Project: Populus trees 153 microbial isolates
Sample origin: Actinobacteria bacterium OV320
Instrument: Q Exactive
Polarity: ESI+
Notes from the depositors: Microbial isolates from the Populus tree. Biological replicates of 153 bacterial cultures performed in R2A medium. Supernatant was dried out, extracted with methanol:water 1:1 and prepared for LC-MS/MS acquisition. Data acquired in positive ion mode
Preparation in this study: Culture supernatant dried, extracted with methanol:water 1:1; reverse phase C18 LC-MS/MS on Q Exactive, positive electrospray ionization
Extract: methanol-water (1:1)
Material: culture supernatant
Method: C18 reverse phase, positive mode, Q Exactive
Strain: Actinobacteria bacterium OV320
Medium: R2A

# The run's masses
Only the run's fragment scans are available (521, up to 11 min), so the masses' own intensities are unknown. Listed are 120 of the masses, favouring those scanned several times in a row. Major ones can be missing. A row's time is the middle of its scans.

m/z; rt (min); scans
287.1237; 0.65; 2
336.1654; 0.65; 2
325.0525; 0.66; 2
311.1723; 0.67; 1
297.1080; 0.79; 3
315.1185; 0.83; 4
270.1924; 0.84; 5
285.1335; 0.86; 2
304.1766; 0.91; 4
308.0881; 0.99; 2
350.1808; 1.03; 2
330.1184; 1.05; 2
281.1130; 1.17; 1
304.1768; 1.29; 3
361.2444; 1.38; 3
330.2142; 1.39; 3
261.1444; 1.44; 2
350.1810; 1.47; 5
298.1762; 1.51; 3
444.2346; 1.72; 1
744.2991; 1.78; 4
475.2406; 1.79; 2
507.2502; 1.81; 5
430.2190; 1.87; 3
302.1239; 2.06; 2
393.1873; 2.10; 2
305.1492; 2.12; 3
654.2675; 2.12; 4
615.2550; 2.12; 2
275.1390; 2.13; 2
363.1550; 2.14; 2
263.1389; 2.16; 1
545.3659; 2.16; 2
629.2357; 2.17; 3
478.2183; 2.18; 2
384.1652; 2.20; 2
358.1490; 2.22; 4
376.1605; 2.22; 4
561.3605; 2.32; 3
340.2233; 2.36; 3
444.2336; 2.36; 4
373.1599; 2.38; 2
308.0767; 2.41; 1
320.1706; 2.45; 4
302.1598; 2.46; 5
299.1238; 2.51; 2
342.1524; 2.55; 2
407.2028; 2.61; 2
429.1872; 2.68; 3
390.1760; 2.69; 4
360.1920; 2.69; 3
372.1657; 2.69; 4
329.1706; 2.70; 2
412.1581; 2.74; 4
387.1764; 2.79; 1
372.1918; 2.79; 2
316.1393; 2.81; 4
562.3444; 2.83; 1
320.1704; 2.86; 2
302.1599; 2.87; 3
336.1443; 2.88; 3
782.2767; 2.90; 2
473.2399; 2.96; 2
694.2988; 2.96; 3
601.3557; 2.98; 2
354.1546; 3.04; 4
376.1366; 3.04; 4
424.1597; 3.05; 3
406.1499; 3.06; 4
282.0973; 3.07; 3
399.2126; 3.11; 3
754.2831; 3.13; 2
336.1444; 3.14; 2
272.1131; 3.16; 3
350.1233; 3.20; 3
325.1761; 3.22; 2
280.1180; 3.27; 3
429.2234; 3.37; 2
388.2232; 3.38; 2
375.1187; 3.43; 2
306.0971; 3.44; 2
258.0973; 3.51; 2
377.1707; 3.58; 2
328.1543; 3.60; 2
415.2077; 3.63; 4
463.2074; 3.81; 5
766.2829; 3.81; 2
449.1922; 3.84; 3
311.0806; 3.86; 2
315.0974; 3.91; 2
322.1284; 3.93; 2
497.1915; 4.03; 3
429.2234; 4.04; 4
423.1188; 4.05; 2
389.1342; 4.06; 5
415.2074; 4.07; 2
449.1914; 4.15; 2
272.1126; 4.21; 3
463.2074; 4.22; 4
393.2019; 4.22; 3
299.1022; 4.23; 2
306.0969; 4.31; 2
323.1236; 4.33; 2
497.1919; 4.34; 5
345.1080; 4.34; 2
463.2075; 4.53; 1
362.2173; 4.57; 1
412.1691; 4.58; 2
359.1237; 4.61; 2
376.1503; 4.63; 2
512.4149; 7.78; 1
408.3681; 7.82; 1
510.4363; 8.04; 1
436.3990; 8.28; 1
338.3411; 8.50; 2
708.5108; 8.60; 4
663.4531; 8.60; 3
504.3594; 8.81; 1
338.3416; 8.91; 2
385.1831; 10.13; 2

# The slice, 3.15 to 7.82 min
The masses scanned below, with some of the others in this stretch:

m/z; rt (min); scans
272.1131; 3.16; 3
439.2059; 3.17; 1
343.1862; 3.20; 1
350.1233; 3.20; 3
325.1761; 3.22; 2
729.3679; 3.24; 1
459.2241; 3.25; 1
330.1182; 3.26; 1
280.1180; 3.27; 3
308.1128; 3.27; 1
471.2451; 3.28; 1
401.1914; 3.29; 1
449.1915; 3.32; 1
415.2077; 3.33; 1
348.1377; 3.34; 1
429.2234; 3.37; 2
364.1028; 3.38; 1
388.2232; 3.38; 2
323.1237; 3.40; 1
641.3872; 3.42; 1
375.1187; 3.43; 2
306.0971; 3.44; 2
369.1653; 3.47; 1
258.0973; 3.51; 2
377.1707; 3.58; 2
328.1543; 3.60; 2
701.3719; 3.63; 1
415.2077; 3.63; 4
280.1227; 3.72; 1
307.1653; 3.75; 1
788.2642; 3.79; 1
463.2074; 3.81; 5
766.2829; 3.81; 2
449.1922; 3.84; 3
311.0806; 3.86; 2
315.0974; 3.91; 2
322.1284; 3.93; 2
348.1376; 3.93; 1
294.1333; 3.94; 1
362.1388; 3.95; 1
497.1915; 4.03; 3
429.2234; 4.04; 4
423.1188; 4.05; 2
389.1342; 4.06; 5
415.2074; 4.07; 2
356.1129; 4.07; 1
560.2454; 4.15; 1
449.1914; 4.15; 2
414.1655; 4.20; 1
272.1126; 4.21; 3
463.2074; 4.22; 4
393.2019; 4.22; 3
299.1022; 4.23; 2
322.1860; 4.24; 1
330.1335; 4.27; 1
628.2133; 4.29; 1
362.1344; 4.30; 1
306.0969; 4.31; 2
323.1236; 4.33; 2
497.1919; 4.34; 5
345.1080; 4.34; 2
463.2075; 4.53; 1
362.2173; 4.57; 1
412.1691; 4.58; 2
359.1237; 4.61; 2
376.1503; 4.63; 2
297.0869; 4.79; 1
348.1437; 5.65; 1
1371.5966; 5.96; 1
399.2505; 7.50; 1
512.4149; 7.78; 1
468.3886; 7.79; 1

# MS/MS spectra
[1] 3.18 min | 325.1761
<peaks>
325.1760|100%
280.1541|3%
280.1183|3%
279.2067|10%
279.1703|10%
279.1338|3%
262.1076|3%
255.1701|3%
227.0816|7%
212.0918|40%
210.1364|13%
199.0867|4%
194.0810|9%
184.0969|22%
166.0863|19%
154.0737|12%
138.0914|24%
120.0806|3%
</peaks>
Tentative composition C16H25N2O5+.
Peaks:
325.1760: precursor
280.1541: C15H22NO4+ (loss of CH3NO)
280.1183: C14H18NO5+ (loss of C2H7N)
279.1703: C15H23N2O3+ (loss of CH2O2)
279.1338: C14H19N2O4+ (loss of C2H6O)
262.1076: C14H16NO4+
255.1701: C13H23N2O3+ (loss of C3H2O2)
227.0816: C13H11N2O2+
212.0918: C10H14NO4+ (loss of C6H11NO)
210.1364: C11H18N2O2+•
194.0810: C10H12NO3+ (loss of C6H13NO2)
184.0969: C9H14NO3+ (loss of C7H11NO2)
166.0863: C9H12NO2+ (loss of C7H13NO3)
154.0737: C7H10N2O2+•
138.0914: C8H12NO+ (loss of C8H13NO4)
120.0806: C8H10N+

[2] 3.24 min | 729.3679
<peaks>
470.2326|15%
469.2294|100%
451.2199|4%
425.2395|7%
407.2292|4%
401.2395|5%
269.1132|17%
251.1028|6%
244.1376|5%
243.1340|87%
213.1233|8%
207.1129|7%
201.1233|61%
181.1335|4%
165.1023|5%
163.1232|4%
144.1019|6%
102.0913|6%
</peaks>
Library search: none. Formula candidates: C32H53N6O13+ 0.32. Low-mass fragments fit 165.1023 C9H13N2O+, 144.1019 C7H14NO2+, 102.0913 C5H12NO+.

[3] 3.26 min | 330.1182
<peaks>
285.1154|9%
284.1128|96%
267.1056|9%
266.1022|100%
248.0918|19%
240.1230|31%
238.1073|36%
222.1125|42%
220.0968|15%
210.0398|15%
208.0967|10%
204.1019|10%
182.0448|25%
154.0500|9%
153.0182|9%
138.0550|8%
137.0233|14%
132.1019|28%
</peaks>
C14H20NO8+; most likely C14H19NO8 as [M+H]+. No structure assigned. Class: Carboxylic acids and derivatives.
Peaks:
284.1128: C13H18NO6+ (loss of CH2O2)
266.1022: C13H16NO5+ (loss of CH2O2 + H2O)
248.0918: C13H14NO4+
240.1230: C12H18NO4+ (loss of C2H2O4)
238.1073: C12H16NO4+ (loss of C2H4O4)
222.1125: C12H16NO3+ (loss of C2H4O5)
220.0968: C12H14NO3+ (loss of C2H6O5)
210.0398: C9H8NO5+ (loss of C5H12O3)
208.0967: C11H14NO3+ (loss of C3H6O5)
204.1019: C12H14NO2+ (loss of C2H6O6)
182.0448: C8H8NO4+ (loss of C6H12O4)
154.0500: C7H8NO3+ (loss of C7H12O5)
153.0182: C7H5O4+ (loss of C7H15NO4)
138.0550: C7H8NO2+ (loss of C7H12O6)
137.0233: C7H5O3+ (loss of C7H15NO5)
132.1019: C6H14NO2+ (loss of C8H6O6)

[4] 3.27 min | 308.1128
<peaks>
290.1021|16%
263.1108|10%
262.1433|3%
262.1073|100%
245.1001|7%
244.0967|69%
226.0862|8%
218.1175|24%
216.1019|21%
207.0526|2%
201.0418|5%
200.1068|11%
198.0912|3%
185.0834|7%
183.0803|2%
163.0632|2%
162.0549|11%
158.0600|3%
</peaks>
C15H18NO6+; most likely C15H17NO6 as [M+H]+. No structure assigned.
Peaks:
290.1021: C15H16NO5+ (loss of H2O)
262.1073: C14H16NO4+ (loss of CH2O2)
244.0967: C14H14NO3+ (loss of CH2O2 + H2O)
226.0862: C14H12NO2+
218.1175: C13H16NO2+ (loss of C2H2O4)
216.1019: C13H14NO2+ (loss of C2H4O4)
200.1068: C13H14NO+ (loss of C2H4O5)
162.0549: C9H8NO2+ (loss of C6H10O4)

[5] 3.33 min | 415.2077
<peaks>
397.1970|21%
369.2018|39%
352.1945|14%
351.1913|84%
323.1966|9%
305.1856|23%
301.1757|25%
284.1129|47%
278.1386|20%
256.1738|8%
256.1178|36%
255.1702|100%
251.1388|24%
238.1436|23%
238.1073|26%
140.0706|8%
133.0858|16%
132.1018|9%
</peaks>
C19H31N2O8+; most likely C19H30N2O8 as [M+H]+. No structure assigned.
Peaks:
397.1970: C19H29N2O7+ (loss of H2O)
369.2018: C18H29N2O6+ (loss of CH2O2)
351.1913: C18H27N2O5+ (loss of CH2O2 + H2O)
323.1966: C17H27N2O4+ (loss of C2H4O4)
305.1856: C17H25N2O3+ (loss of C2H6O5)
301.1757: C14H25N2O5+ (loss of C5H6O3)
284.1129: C13H18NO6+ (loss of C6H13NO2)
278.1386: C15H20NO4+ (loss of C4H11NO4)
256.1178: C12H18NO5+ (loss of C7H13NO3)
255.1702: C13H23N2O3+ (loss of C6H8O5)
251.1388: C13H19N2O3+ (loss of C6H12O5)
238.1436: C13H20NO3+ (loss of C6H11NO5)
238.1073: C12H16NO4+ (loss of C7H15NO4)
140.0706: C7H10NO2+
133.0858: C6H13O3+
132.1018: C6H14NO2+

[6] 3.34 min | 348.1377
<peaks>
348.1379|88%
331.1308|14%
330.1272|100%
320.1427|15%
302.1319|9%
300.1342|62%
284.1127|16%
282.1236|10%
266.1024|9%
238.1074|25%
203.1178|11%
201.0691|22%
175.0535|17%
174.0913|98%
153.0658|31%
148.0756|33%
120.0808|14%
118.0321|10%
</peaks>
C17H22N3O3S+; most likely C17H21N3O3S as [M+H]+. No structure assigned.
Peaks:
348.1379: precursor
330.1272: C17H20N3O2S+ (loss of H2O)
320.1427: C16H22N3O2S+ (loss of CO)
302.1319: C16H20N3OS+ (loss of CH2O2)
300.1342: C16H18N3O3+ (loss of CH4S)
282.1236: C16H16N3O2+
203.1178: C12H15N2O+ (loss of C5H7NO2S)
174.0913: C11H12NO+ (loss of C6H10N2O2S)
153.0658: C7H9N2O2+ (loss of C10H13NOS)
148.0756: C9H10NO+
120.0808: C8H10N+
118.0321: C4H8NOS+

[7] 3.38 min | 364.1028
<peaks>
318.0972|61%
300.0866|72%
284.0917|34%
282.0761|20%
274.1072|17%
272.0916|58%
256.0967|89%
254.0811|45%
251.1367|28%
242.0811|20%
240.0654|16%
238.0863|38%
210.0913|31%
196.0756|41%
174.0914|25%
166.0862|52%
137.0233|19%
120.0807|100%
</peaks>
C17H18NO8+; most likely C17H17NO8 as [M+H]+. No structure assigned. Class: Carboxylic acids and derivatives.
Peaks:
318.0972: C16H16NO6+ (loss of CH2O2)
300.0866: C16H14NO5+ (loss of CH2O2 + H2O)
284.0917: C16H14NO4+ (loss of CH4O4)
282.0761: C16H12NO4+
274.1072: C15H16NO4+ (loss of C2H2O4)
272.0916: C15H14NO4+ (loss of C2H4O4)
256.0967: C15H14NO3+ (loss of C2H4O5)
254.0811: C15H12NO3+ (loss of C2H6O5)
242.0811: C14H12NO3+ (loss of C3H6O5)
240.0654: C14H10NO3+ (loss of C3H8O5)
238.0863: C15H12NO2+ (loss of C2H6O6)
210.0913: C14H12NO+ (loss of C3H6O7)
196.0756: C13H10NO+ (loss of C4H8O7)
174.0914: C11H12NO+ (loss of C6H6O7)
166.0862: C9H12NO2+ (loss of C8H6O6)
137.0233: C7H5O3+
120.0807: C8H10N+

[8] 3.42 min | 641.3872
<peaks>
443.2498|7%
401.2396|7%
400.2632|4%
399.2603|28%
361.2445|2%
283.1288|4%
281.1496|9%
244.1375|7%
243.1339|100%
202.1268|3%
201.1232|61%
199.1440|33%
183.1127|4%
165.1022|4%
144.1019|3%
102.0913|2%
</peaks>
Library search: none. Formula: undetermined.

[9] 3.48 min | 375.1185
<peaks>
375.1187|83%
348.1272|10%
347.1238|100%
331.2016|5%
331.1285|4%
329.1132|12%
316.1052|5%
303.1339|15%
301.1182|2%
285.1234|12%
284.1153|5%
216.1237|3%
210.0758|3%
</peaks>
Tentative composition C18H19N2O7+.
Peaks:
375.1187: precursor
347.1238: C17H19N2O6+ (loss of CO)
329.1132: C17H17N2O5+ (loss of CH2O2)
303.1339: C16H19N2O4+ (loss of C2O3)
285.1234: C16H17N2O3+ (loss of C2H2O4)

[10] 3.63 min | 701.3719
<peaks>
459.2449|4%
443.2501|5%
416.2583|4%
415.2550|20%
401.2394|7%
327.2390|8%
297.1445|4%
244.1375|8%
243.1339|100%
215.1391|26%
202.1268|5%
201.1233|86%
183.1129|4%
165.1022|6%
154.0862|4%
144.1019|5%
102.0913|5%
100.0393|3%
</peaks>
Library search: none. Formula: undetermined. Low-mass fragments fit 165.1022 C9H13N2O+, 144.1019 C7H14NO2+, 102.0913 C5H12NO+.

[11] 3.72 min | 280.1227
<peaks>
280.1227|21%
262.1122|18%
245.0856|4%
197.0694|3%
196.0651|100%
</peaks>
C12H18N5OS+; most likely C12H17N5OS as [M+H]+. No structure assigned.
Peaks:
280.1227: precursor
262.1122: C12H16N5S+ (loss of H2O)
196.0651: C7H10N5S+ (loss of C5H8O)
Ranked candidates for C12H17N5OS [M+H]+:
CSc1nc(NCC=C(C)CO)c2c(ncn2C)n1, p=0.19
CSc1nc(NCC=C(C)CO)c2ncn(C)c2n1 (in silico), p=0.06
CSc1nc(N(C)CC=C(C)CO)c2[nH]cnc2n1 (in silico), p=0.04
not listed, p=0.71

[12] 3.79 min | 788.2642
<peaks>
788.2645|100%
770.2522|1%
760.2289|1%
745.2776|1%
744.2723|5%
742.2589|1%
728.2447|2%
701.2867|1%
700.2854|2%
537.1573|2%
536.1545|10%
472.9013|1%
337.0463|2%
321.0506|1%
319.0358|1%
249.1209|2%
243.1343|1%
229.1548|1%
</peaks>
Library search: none. Formula: undetermined. Neutral losses: H2O to 770.2522, CO2 to 744.2723, CH2O2 to 742.2589, C2H4O2 to 728.2447.

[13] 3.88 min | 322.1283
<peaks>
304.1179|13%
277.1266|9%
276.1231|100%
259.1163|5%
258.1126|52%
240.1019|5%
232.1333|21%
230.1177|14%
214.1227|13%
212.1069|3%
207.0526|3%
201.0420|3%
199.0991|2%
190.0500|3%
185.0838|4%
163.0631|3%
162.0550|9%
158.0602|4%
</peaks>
C16H20NO6+; most likely C16H19NO6 as [M+H]+. No structure assigned. Class: Carboxylic acids and derivatives.
Peaks:
304.1179: C16H18NO5+ (loss of H2O)
276.1231: C15H18NO4+ (loss of CH2O2)
258.1126: C15H16NO3+ (loss of CH2O2 + H2O)
240.1019: C15H14NO2+
232.1333: C14H18NO2+ (loss of C2H2O4)
230.1177: C14H16NO2+ (loss of C2H4O4)
214.1227: C14H16NO+ (loss of C2H4O5)
162.0550: C9H8NO2+ (loss of C7H12O4)

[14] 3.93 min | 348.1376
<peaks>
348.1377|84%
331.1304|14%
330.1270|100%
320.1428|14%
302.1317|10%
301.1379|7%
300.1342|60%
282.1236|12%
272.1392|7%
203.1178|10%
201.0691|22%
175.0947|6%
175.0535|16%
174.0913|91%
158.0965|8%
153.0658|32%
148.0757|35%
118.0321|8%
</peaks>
C17H22N3O3S+; most likely C17H21N3O3S as [M+H]+. No structure assigned.
Peaks:
348.1377: precursor
330.1270: C17H20N3O2S+ (loss of H2O)
320.1428: C16H22N3O2S+ (loss of CO)
302.1317: C16H20N3OS+ (loss of CH2O2)
300.1342: C16H18N3O3+ (loss of CH4S)
282.1236: C16H16N3O2+
272.1392: C15H18N3O2+ (loss of C2H4OS)
203.1178: C12H15N2O+ (loss of C5H7NO2S)
174.0913: C11H12NO+ (loss of C6H10N2O2S)
158.0965: C11H12N+ (loss of C6H10N2O3S)
153.0658: C7H9N2O2+ (loss of C10H13NOS)
148.0757: C9H10NO+
118.0321: C4H8NOS+

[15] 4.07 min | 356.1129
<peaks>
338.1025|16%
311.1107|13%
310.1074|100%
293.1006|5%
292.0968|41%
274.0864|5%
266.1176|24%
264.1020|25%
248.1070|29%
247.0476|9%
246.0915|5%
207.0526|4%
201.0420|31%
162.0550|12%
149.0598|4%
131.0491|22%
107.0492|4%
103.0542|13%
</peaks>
C19H18NO6+; most likely C19H17NO6 as [M+H]+. No structure assigned. Class: Carboxylic acids and derivatives.
Peaks:
338.1025: C19H16NO5+ (loss of H2O)
310.1074: C18H16NO4+ (loss of CH2O2)
292.0968: C18H14NO3+ (loss of CH2O2 + H2O)
274.0864: C18H12NO2+
266.1176: C17H16NO2+ (loss of C2H2O4)
264.1020: C17H14NO2+ (loss of C2H4O4)
248.1070: C17H14NO+ (loss of C2H4O5)
246.0915: C17H12NO+ (loss of C2H6O5)
201.0420: C11H7NO3+•
162.0550: C9H8NO2+ (loss of C10H10O4)
149.0598: C9H9O2+
131.0491: C9H7O+
103.0542: C8H7+

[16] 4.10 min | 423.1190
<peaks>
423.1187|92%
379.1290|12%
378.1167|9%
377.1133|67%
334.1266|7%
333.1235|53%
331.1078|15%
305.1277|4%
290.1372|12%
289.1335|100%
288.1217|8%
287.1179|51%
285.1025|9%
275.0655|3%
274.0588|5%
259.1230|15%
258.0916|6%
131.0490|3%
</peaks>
C22H19N2O7+; most likely C22H18N2O7 as [M+H]+. No structure assigned.
Peaks:
423.1187: precursor
379.1290: C21H19N2O5+ (loss of CO2)
377.1133: C21H17N2O5+ (loss of CH2O2)
333.1235: C20H17N2O3+ (loss of C2H2O4)
331.1078: C20H15N2O3+ (loss of C2H4O4)
305.1277: C19H17N2O2+ (loss of C3H2O5)
289.1335: C19H17N2O+ (loss of C3H2O6)
287.1179: C19H15N2O+ (loss of C3H4O6)
285.1025: C19H13N2O+ (loss of C3H6O6)
259.1230: C18H15N2+ (loss of C4H4O7)
258.0916: C18H12NO+ (loss of C4H7NO6)

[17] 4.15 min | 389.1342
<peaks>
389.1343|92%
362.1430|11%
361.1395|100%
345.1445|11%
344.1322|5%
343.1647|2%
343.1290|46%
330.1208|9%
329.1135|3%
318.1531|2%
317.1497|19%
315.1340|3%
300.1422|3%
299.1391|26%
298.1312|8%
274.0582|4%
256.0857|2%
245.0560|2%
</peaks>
Tentative composition C19H21N2O7+.
Peaks:
389.1343: precursor
361.1395: C18H21N2O6+ (loss of CO)
345.1445: C18H21N2O5+ (loss of CO2)
343.1290: C18H19N2O5+ (loss of CH2O2)
317.1497: C17H21N2O4+ (loss of C2O3)
299.1391: C17H19N2O3+ (loss of C2H2O4)

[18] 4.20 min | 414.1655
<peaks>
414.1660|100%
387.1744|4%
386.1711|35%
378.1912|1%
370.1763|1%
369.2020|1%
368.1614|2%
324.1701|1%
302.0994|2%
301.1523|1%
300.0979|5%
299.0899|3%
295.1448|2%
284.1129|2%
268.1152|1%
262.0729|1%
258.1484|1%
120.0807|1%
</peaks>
Tentative composition C21H24N3O6+.
Peaks:
414.1660: precursor
386.1711: C20H24N3O5+ (loss of CO)
368.1614: C20H22N3O4+ (loss of CH2O2)
300.0979: C15H14N3O4+ (loss of C6H10O2)
295.1448: C18H19N2O2+ (loss of C3H5NO4)
284.1129: C13H18NO6+ (loss of C8H6N2)

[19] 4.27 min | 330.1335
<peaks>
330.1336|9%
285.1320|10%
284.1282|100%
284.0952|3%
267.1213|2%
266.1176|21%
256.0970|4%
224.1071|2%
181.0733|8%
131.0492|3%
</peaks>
C18H20NO5+; most likely C18H19NO5 as [M+H]+. No structure assigned.
Peaks:
330.1336: precursor
284.1282: C17H18NO3+ (loss of CH2O2)
266.1176: C17H16NO2+ (loss of CH2O2 + H2O)
256.0970: C15H14NO3+ (loss of C3H6O2)
Ranked candidates for C18H19NO5 [M+H]+:
O=C(O)C(Cc1ccccc1)NC(Cc1ccc(O)cc1)C(=O)O, p=0.12
O=C(O)C(Cc1ccccc1)N1C(=O)C2C3CC4C(OC1C42)C3O, p=0.06
not listed, p=0.82

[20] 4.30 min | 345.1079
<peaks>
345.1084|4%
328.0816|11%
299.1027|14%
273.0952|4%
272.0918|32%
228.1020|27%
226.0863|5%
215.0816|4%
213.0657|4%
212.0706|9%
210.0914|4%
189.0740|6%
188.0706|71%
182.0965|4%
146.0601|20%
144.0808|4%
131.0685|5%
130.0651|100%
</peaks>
C17H17N2O6+; most likely C17H16N2O6 as [M+H]+. No structure assigned.
Peaks:
345.1084: precursor
328.0816: C17H14NO6+ (loss of NH3)
299.1027: C16H15N2O4+ (loss of CH2O2)
272.0918: C15H14NO4+ (loss of C2H3NO2)
228.1020: C14H14NO2+ (loss of C3H3NO4)
226.0863: C14H12NO2+ (loss of C3H5NO4)
215.0816: C12H11N2O2+ (loss of C5H6O4)
213.0657: C12H9N2O2+ (loss of C5H8O4)
212.0706: C13H10NO2+ (loss of C4H7NO4)
210.0914: C14H12NO+ (loss of C3H5NO5)
188.0706: C11H10NO2+ (loss of C6H7NO4)
182.0965: C13H12N+ (loss of C4H5NO6)
146.0601: C9H8NO+ (loss of C8H9NO5)
130.0651: C9H8N+

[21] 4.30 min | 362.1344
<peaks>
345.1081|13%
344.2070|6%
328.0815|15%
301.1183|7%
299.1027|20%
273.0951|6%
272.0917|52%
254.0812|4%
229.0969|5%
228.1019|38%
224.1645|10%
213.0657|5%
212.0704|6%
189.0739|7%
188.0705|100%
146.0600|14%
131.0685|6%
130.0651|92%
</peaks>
Appears at about the same time as scan 20, and the two masses fit one molecule, C17H16N2O6, as [M+H]+ there and [M+NH4]+ here. So this ion is probably C17H20N3O6+.
Peaks:
345.1081: C17H17N2O6+ (loss of NH3)
301.1183: C16H17N2O4+ (loss of CH3NO2)
299.1027: C16H15N2O4+ (loss of CH5NO2)
272.0917: C15H14NO4+ (loss of C2H6N2O2)
254.0812: C15H12NO3+ (loss of C2H8N2O3)
229.0969: C13H13N2O2+ (loss of C4H7NO4)
228.1019: C14H14NO2+ (loss of C3H6N2O4)
213.0657: C12H9N2O2+ (loss of C5H11NO4)
212.0704: C13H10NO2+ (loss of C4H10N2O4)
188.0705: C11H10NO2+ (loss of C6H10N2O4)
146.0600: C9H8NO+
130.0651: C9H8N+

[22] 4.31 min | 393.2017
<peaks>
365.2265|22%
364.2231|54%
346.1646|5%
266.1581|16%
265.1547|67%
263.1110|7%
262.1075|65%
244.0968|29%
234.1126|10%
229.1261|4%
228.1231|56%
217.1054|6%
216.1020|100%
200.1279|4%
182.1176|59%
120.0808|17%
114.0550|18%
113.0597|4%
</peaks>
Tentative composition C20H29N2O6+.
Peaks:
346.1646: C19H24NO5+ (loss of CH5NO)
265.1547: C14H21N2O3+ (loss of C6H8O3)
262.1075: C14H16NO4+ (loss of C6H13NO2)
244.0968: C14H14NO3+ (loss of C6H15NO3)
234.1126: C13H16NO3+ (loss of C7H13NO3)
228.1231: C11H18NO4+ (loss of C9H11NO2)
216.1020: C13H14NO2+ (loss of C7H15NO4)
182.1176: C10H16NO2+
120.0808: C8H10N+
114.0550: C5H8NO2+
113.0597: C6H9O2+

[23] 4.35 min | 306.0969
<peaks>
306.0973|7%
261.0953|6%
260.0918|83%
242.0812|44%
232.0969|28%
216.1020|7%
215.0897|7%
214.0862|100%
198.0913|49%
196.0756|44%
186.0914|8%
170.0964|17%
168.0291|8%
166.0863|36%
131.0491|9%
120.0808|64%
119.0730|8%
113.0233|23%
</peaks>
The ion is C15H16NO6+. Class: Carboxylic acids and derivatives.
Peaks:
306.0973: precursor
260.0918: C14H14NO4+ (loss of CH2O2)
242.0812: C14H12NO3+ (loss of CH2O2 + H2O)
232.0969: C13H14NO3+ (loss of C2H2O3)
216.1020: C13H14NO2+ (loss of C2H2O4)
214.0862: C13H12NO2+ (loss of C2H4O4)
198.0913: C13H12NO+ (loss of C2H4O5)
196.0756: C13H10NO+ (loss of C2H6O5)
186.0914: C12H12NO+ (loss of C3H4O5)
170.0964: C12H12N+ (loss of C3H4O6)
168.0291: C7H6NO4+ (loss of C8H10O2)
166.0863: C9H12NO2+ (loss of C6H4O4)
131.0491: C9H7O+ (loss of C6H9NO5)
120.0808: C8H10N+ (loss of C7H6O6)
113.0233: C5H5O3+ (loss of C10H11NO3)

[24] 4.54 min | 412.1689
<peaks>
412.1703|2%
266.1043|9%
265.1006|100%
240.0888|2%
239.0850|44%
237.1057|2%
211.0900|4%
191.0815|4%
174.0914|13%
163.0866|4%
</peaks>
Tentatively CSCC1NC(=C2CC=CC2=O)C(C(C)C2C(=O)N(C)c3ccccc32)NC1=O or a related isomer (C22H25N3O3S, [M+H]+).
Peaks:
412.1703: precursor
211.0900: C10H15N2OS+
174.0914: C11H12NO+
Ranked candidates for C22H25N3O3S [M+H]+:
CSCC1NC(=C2CC=CC2=O)C(C(C)C2C(=O)N(C)c3ccccc32)NC1=O, p=0.40
not listed, p=0.60

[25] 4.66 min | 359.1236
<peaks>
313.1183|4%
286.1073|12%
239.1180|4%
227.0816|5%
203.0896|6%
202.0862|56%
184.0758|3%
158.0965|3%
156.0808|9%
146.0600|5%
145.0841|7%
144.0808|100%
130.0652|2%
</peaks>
C18H19N2O6+; most likely C18H18N2O6 as [M+H]+. No structure assigned.
Peaks:
313.1183: C17H17N2O4+ (loss of CH2O2)
286.1073: C16H16NO4+ (loss of C2H3NO2)
227.0816: C13H11N2O2+ (loss of C5H8O4)
202.0862: C12H12NO2+ (loss of C6H7NO4)
156.0808: C11H10N+
146.0600: C9H8NO+
144.0808: C10H10N+

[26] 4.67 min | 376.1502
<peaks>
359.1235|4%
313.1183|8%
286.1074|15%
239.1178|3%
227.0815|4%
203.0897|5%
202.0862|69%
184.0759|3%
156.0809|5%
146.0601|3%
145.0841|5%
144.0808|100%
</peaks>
Elutes with scan 25, and the two masses fit one molecule, C18H18N2O6, as [M+H]+ there and [M+NH4]+ here. So this ion is probably C18H22N3O6+.
Peaks:
359.1235: C18H19N2O6+ (loss of NH3)
313.1183: C17H17N2O4+ (loss of CH5NO2)
286.1074: C16H16NO4+ (loss of C2H6N2O2)
227.0815: C13H11N2O2+ (loss of C5H11NO4)
202.0862: C12H12NO2+ (loss of C6H10N2O4)
156.0809: C11H10N+
144.0808: C10H10N+

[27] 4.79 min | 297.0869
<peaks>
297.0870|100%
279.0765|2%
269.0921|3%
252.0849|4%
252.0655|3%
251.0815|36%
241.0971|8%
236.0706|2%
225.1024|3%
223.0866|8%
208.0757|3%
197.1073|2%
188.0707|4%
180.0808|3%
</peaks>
C16H13N2O4+; most likely C16H12N2O4 as [M+H]+. No structure assigned.
Peaks:
297.0870: precursor
279.0765: C16H11N2O3+ (loss of H2O)
269.0921: C15H13N2O3+ (loss of CO)
252.0655: C15H10NO3+ (loss of CH3NO)
251.0815: C15H11N2O2+ (loss of CH2O2)
241.0971: C14H13N2O2+ (loss of C2O2)
236.0706: C15H10NO2+ (loss of CH3NO2)
225.1024: C14H13N2O+ (loss of C2O3)
223.0866: C14H11N2O+ (loss of C2H2O3)
208.0757: C14H10NO+ (loss of C2H3NO3)
197.1073: C13H13N2+ (loss of C3O4)
188.0707: C11H10NO2+ (loss of C5H3NO2)
180.0808: C13H10N+ (loss of C3H3NO4)

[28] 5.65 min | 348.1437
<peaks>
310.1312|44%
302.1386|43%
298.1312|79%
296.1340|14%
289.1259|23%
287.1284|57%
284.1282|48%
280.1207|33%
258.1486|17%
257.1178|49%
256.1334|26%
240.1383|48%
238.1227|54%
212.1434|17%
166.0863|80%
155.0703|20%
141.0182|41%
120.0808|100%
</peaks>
C18H22NO6+; most likely C18H21NO6 as [M+H]+. No structure assigned.
Peaks:
302.1386: C17H20NO4+ (loss of CH2O2)
287.1284: C17H19O4+ (loss of CH3NO2)
284.1282: C17H18NO3+ (loss of CH2O2 + H2O)
258.1486: C16H20NO2+ (loss of C2H2O4)
257.1178: C16H17O3+ (loss of C2H5NO3)
256.1334: C16H18NO2+ (loss of C2H4O4)
240.1383: C16H18NO+ (loss of C2H4O5)
238.1227: C16H16NO+ (loss of C2H6O5)
212.1434: C15H18N+ (loss of C3H4O6)
166.0863: C9H12NO2+ (loss of C9H10O4)
155.0703: C8H11O3+ (loss of C10H11NO3)
141.0182: C6H5O4+
120.0808: C8H10N+

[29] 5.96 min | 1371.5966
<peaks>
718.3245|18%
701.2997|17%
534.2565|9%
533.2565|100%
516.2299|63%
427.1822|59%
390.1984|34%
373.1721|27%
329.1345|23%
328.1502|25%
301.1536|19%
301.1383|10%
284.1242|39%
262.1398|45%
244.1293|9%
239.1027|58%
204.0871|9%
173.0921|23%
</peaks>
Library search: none. Formula: undetermined. Low-mass fragments fit 173.0921 C7H13N2O3+.

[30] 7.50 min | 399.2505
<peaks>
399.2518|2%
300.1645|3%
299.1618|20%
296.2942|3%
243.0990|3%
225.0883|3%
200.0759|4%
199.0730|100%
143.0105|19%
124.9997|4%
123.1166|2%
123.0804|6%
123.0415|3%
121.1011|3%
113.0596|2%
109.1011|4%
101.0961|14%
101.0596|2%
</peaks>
Formula C18H39O7P, ion [M+H]+. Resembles Tri(butoxyethyl)phosphate (CCCCOCCOP(=O)(OCCOCCCC)OCCOCCCC) but not peak for peak; possibly an isomer. (Organic acids and derivatives > Organic phosphoric acids and derivatives).
Peaks:
399.2518: precursor
299.1618: C12H28O6P+ (loss of C6H12O)
243.0990: C8H20O6P+ (loss of C10H20O)
225.0883: C8H18O5P+ (loss of C10H22O2)
199.0730: C6H16O5P+
143.0105: C2H8O5P+
124.9997: C2H6O4P+

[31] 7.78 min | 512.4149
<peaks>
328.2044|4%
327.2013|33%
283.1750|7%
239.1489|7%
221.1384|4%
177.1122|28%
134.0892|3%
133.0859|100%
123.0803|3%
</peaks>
C26H58NO8+; most likely C26H54O8 as [M+NH4]+. No structure assigned. Class: Organooxygen compounds.
Peaks:
327.2013: C14H31O8+ (loss of C12H27N)
283.1750: C12H27O7+
239.1489: C10H23O6+
177.1122: C8H17O4+
133.0859: C6H13O3+
Ranked candidates for C26H54O8 [M+NH4]+:
Dodecylheptaglycol, CCCCCCCCCCCCOCCOCCOCCOCCOCCOCCOCCO, p=0.38
CCCCCCCCCCC(C)OCCOCCOCCOCCOCCOCCOCCO (in silico), p=0.04
CCCCCCCC(CCCC)OCCOCCOCCOCCOCCOCCOCCO, p=0.04
not listed, p=0.54

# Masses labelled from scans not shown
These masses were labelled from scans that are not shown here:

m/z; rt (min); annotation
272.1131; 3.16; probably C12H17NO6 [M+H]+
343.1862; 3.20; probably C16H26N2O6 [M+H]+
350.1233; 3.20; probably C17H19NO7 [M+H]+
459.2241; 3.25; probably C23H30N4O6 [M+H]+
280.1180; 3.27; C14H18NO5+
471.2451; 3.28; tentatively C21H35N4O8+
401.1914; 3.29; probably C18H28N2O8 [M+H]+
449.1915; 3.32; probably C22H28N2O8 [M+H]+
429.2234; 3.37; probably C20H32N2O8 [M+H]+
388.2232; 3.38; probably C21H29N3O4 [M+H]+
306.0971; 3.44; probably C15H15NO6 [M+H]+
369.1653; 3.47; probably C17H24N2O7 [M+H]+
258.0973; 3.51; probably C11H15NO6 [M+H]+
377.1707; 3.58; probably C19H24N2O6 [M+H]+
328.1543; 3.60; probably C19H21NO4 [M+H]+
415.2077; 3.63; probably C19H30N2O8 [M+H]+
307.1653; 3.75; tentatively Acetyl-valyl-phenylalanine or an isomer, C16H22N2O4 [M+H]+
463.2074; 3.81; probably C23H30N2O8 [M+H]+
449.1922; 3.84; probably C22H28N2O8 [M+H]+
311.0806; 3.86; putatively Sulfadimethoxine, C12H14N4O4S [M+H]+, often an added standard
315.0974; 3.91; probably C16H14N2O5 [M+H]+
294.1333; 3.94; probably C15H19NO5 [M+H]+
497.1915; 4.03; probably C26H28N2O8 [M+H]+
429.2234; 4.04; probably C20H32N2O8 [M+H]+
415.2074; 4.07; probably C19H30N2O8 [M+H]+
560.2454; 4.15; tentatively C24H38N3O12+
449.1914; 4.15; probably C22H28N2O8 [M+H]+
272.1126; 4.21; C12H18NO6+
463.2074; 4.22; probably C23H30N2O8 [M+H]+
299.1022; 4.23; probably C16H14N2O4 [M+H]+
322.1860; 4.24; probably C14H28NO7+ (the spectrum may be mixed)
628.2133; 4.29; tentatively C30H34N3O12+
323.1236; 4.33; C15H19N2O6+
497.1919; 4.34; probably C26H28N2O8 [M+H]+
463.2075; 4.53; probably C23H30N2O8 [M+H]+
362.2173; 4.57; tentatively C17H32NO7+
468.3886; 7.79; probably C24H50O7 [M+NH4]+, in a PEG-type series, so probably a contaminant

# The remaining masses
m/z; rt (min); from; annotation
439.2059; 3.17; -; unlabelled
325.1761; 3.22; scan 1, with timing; probably [M+H-H2O]+ of the molecule that gives 343.1862 (C16H26N2O6)
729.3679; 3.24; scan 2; unlabelled
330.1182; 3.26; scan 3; probably C14H19NO8 [M+H]+
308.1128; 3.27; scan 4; probably C15H17NO6 [M+H]+
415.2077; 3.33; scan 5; probably C19H30N2O8 [M+H]+
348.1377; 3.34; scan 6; probably C17H21N3O3S [M+H]+
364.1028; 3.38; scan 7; probably C17H17NO8 [M+H]+
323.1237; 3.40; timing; probably [M+NH4]+ of the molecule that gives 306.0971 (C15H15NO6)
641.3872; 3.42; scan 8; unlabelled
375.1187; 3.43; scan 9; tentatively C18H19N2O7+
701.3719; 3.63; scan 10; unlabelled
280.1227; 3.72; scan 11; probably C12H17N5OS [M+H]+
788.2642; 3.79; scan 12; unlabelled
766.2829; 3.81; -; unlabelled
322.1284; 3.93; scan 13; probably C16H19NO6 [M+H]+
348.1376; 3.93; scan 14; probably C17H21N3O3S [M+H]+
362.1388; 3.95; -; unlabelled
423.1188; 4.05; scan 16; probably C22H18N2O7 [M+H]+
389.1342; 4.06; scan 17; tentatively C19H21N2O7+
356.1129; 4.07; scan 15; probably C19H17NO6 [M+H]+
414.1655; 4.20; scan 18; tentatively C21H24N3O6+
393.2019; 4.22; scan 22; tentatively C20H29N2O6+
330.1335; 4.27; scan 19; probably C18H19NO5 [M+H]+
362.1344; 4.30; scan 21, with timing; probably [M+NH4]+ of the molecule that gives 345.1080 (C17H16N2O6)
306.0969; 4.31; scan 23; C15H16NO6+
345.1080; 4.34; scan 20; probably C17H16N2O6 [M+H]+
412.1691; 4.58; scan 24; tentatively CSCC1NC(=C2CC=CC2=O)C(C(C)C2C(=O)N(C)c3ccccc32)NC1=O or an isomer, C22H25N3O3S [M+H]+
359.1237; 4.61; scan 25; probably C18H18N2O6 [M+H]+
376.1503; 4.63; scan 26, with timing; probably [M+NH4]+ of the molecule that gives 359.1237 (C18H18N2O6)
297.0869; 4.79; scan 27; probably C16H12N2O4 [M+H]+
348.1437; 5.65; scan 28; probably C18H21NO6 [M+H]+
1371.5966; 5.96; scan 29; unlabelled
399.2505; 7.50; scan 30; tentatively Tri(butoxyethyl)phosphate or an isomer, C18H39O7P [M+H]+, usually a lab contaminant
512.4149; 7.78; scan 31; probably C26H54O8 [M+NH4]+, in a PEG-type series, so probably a contaminant

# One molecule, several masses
- At 3.20 min, 2 masses probably come from one molecule, C16H26N2O6: 343.1862 [M+H]+ and 325.1761 [M+H-H2O]+.
- At 3.44 min, 2 masses probably come from one molecule, C15H15NO6: 306.0971 [M+H]+ and 323.1237 [M+NH4]+.
- At 4.34 min, 2 masses probably come from one molecule, C17H16N2O6: 345.1080 [M+H]+ and 362.1344 [M+NH4]+.
- At 4.61 min, 2 masses probably come from one molecule, C18H18N2O6: 359.1237 [M+H]+ and 376.1503 [M+NH4]+.